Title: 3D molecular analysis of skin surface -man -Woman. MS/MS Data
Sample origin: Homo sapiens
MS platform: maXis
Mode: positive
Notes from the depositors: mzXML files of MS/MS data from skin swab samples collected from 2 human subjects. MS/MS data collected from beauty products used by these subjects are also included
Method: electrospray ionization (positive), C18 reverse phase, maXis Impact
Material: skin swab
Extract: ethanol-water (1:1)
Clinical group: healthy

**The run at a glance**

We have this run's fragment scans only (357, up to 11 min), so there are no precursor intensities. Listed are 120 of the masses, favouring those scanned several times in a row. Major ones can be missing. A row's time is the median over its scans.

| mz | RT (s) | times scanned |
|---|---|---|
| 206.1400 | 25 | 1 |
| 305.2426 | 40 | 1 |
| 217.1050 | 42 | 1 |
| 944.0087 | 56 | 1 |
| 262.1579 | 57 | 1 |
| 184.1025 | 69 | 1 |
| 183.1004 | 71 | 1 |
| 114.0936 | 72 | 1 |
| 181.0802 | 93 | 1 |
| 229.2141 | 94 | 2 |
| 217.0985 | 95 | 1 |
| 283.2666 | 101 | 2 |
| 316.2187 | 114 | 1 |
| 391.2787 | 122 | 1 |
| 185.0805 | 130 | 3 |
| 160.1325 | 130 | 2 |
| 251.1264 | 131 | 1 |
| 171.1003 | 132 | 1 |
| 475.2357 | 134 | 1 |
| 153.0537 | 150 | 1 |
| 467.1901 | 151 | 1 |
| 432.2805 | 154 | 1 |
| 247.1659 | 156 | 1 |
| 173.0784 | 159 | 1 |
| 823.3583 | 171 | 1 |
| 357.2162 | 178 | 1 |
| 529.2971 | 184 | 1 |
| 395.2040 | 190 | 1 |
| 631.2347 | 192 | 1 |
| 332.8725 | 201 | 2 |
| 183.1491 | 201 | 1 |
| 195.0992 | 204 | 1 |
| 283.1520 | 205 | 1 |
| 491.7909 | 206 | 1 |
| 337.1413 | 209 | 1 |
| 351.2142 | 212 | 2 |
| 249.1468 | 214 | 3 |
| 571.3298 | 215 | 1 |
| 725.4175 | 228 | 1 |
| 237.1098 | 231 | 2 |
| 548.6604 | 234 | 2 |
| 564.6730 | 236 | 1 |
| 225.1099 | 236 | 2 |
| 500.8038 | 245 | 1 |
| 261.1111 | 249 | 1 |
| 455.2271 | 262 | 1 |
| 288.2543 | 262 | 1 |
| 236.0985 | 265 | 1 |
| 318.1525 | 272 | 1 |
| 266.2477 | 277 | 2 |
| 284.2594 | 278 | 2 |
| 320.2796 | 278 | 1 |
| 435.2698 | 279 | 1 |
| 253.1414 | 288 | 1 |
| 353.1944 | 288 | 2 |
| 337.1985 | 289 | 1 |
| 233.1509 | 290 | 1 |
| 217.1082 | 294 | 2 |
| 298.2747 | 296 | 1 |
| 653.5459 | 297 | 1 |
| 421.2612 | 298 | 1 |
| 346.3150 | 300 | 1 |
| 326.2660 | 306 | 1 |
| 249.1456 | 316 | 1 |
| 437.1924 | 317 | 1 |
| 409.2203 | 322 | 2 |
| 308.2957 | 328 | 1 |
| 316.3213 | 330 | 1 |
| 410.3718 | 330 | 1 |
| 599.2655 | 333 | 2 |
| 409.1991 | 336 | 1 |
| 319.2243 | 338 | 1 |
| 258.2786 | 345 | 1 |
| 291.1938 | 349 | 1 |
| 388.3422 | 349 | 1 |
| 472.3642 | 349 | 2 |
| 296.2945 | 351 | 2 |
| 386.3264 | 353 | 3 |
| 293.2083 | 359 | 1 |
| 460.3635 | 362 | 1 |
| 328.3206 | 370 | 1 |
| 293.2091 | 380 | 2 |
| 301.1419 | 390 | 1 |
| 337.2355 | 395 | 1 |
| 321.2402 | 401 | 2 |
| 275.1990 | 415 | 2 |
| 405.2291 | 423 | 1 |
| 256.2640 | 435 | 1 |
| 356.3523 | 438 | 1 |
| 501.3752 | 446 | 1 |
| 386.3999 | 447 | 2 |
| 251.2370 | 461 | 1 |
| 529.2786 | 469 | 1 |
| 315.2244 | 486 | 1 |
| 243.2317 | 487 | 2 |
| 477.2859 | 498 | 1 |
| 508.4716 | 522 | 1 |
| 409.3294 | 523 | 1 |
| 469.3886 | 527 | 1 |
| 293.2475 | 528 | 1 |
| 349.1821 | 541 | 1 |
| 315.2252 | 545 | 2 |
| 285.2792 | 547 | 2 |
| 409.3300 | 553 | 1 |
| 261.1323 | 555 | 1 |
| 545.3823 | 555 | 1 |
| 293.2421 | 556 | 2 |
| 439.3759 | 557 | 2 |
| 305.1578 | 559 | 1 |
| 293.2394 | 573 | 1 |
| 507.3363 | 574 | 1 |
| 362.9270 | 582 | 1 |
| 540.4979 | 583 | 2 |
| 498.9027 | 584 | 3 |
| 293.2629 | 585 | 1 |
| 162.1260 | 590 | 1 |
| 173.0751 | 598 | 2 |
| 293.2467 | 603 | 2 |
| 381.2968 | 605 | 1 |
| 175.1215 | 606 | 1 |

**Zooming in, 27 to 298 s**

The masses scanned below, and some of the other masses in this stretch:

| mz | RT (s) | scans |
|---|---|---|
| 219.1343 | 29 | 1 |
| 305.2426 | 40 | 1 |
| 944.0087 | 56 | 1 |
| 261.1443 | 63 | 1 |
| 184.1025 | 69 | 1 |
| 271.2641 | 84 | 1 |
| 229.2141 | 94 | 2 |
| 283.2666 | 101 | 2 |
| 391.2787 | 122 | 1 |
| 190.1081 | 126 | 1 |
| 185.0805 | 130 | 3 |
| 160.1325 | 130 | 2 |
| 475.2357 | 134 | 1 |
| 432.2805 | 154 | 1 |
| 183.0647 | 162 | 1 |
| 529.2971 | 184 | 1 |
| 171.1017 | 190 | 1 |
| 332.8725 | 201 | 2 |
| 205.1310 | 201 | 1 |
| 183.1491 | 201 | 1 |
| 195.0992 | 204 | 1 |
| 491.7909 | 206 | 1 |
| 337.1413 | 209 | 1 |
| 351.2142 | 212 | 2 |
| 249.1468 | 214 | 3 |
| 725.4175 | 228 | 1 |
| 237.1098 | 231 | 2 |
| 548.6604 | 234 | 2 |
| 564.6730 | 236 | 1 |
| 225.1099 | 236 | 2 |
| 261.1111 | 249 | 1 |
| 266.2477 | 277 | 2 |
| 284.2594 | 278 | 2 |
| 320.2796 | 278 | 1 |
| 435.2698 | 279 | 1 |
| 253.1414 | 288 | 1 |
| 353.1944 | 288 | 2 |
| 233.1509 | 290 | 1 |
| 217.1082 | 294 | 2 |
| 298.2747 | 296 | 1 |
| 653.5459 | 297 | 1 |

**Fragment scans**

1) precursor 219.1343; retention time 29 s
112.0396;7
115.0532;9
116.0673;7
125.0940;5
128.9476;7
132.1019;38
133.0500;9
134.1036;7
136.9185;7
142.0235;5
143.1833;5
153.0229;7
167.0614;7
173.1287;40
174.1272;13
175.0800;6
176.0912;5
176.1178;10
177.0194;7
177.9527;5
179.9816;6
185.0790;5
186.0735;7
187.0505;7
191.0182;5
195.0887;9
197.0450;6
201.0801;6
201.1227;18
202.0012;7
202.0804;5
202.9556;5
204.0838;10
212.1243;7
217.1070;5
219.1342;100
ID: Ion formula probably C9H19N2O4+.

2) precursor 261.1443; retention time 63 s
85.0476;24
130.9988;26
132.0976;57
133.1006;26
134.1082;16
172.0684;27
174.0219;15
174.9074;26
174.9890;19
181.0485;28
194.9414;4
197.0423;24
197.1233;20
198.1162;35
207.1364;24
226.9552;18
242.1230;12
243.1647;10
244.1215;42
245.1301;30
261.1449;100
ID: Ion formula probably C11H21N2O5+. A better scan would help confirm this. Some main peaks are unassigned, so the spectrum may be mixed.

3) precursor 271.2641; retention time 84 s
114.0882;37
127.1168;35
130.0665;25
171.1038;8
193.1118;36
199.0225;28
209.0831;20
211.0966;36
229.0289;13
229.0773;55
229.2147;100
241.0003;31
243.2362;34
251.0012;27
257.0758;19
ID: Ion formula probably C17H35O2+. Some main peaks are unassigned, so the spectrum may be mixed.

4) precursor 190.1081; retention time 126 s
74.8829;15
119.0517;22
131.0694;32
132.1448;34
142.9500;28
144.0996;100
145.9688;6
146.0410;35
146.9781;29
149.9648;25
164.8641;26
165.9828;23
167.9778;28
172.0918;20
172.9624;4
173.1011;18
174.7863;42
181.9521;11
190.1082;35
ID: Composition C8H16NO4+; not identified further. A better scan would help confirm this. Some main peaks are unassigned, so the spectrum may be mixed.

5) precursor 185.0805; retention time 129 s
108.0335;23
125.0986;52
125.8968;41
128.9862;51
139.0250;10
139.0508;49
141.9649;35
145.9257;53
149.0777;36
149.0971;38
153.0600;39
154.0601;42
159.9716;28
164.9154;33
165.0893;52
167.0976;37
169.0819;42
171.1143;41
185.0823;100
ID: Composition C9H13O4+; not identified further. A better scan would help confirm this. Some main peaks are unassigned, so the spectrum may be mixed.

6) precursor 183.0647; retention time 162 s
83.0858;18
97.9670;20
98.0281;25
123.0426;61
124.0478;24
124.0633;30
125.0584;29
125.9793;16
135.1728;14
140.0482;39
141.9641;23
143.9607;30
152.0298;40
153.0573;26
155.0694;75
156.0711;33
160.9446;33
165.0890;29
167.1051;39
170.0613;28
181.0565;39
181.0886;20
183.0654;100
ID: Ion formula probably C9H11O4+. A better scan would help confirm this. Some main peaks are unassigned, so the spectrum may be mixed.

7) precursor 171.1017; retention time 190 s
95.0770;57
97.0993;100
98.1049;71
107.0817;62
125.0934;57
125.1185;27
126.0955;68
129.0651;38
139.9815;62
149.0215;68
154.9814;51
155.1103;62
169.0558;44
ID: Composition C9H15O3+; not identified further. A better scan would help confirm this. Some main peaks are unassigned, so the spectrum may be mixed.

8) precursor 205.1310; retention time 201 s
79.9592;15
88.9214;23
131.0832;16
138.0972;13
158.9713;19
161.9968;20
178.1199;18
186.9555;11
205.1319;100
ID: Composition C10H18N2NaO+; not identified further. Another ion of the same compound would help confirm this.

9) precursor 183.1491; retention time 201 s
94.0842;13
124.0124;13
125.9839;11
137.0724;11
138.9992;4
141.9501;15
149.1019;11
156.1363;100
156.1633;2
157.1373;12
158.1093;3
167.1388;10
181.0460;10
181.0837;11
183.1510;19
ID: Composition C10H19N2O+; not identified further. A better scan would help confirm this. Some main peaks are unassigned, so the spectrum may be mixed.

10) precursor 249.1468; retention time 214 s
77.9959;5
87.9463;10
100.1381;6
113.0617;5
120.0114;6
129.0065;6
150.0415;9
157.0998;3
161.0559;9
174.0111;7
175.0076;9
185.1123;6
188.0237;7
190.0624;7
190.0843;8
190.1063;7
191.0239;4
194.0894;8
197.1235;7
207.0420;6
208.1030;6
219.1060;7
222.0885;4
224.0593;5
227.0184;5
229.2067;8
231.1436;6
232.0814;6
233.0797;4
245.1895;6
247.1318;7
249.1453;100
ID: Ion formula probably C13H22NaO3+. Another ion of the same compound would help confirm this.

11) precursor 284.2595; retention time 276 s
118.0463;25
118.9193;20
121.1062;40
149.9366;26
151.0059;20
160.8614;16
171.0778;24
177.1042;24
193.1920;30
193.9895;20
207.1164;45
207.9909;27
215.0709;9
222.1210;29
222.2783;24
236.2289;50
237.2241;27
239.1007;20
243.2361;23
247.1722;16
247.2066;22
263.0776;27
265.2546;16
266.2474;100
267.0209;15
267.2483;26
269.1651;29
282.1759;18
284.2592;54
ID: Ion formula probably C17H34NO2+. Some main peaks are unassigned, so the spectrum may be mixed.

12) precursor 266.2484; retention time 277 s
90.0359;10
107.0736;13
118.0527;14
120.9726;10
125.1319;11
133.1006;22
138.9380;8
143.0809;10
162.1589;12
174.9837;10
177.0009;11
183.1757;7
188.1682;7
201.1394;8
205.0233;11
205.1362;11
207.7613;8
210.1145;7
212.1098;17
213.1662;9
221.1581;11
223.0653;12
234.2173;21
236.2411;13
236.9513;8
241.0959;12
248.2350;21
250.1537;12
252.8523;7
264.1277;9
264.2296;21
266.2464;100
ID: Ion formula probably C17H32NO+.

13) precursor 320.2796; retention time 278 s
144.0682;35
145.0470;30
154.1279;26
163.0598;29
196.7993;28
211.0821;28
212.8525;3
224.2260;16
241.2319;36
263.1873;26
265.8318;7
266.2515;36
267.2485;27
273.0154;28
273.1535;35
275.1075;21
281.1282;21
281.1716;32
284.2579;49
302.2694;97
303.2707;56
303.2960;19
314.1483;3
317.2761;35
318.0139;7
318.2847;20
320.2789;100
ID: Ion formula probably C17H38NO4+. Some main peaks are unassigned, so the spectrum may be mixed.

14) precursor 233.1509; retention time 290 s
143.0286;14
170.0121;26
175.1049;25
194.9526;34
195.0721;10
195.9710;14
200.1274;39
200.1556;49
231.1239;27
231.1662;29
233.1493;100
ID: Ion formula probably C13H22NaO2+. Another ion of the same compound would help confirm this. Some main peaks are unassigned, so the spectrum may be mixed.

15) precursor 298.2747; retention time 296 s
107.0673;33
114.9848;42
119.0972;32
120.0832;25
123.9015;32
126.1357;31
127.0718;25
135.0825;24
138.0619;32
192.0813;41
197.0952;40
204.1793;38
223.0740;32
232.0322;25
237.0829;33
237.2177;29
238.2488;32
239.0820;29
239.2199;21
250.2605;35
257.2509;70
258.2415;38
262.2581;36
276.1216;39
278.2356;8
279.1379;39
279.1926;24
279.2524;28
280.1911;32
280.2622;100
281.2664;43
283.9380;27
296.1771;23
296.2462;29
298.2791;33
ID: Ion formula probably C18H36NO2+. Some main peaks are unassigned, so the spectrum may be mixed.

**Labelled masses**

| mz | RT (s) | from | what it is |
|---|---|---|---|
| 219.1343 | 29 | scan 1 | tentatively C9H19N2O4+ |
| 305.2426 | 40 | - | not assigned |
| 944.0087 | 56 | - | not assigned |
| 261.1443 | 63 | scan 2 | tentatively C11H21N2O5+ (the spectrum may be mixed) |
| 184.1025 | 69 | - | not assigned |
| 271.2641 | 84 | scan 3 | tentatively C17H35O2+ (the spectrum may be mixed) |
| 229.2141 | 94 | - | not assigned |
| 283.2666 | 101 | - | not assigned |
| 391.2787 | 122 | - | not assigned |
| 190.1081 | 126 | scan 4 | probably C8H16NO4+ (the spectrum may be mixed) |
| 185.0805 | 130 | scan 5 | probably C9H13O4+ (the spectrum may be mixed) |
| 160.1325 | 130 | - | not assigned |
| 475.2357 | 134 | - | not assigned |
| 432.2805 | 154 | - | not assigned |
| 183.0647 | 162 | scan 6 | tentatively C9H11O4+ (the spectrum may be mixed) |
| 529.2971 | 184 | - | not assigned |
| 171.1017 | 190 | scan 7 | probably C9H15O3+ (the spectrum may be mixed) |
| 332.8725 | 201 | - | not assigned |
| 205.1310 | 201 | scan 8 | probably C10H18N2NaO+ |
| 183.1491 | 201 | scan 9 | probably C10H19N2O+ (the spectrum may be mixed) |
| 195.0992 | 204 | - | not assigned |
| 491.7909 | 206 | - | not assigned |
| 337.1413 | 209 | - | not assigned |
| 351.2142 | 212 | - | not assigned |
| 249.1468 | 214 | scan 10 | tentatively C13H22NaO3+ |
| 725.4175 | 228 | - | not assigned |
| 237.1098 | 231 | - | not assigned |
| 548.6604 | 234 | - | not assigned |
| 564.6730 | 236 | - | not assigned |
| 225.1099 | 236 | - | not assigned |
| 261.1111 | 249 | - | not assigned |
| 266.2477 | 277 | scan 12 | tentatively C17H32NO+ |
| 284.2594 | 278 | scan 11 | tentatively C17H34NO2+ (the spectrum may be mixed) |
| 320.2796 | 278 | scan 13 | tentatively C17H38NO4+ (the spectrum may be mixed) |
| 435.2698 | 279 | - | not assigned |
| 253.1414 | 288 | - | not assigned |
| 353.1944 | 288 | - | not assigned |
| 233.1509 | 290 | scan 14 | tentatively C13H22NaO2+ (the spectrum may be mixed) |
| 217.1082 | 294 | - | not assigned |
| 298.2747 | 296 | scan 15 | tentatively C18H36NO2+ (the spectrum may be mixed) |
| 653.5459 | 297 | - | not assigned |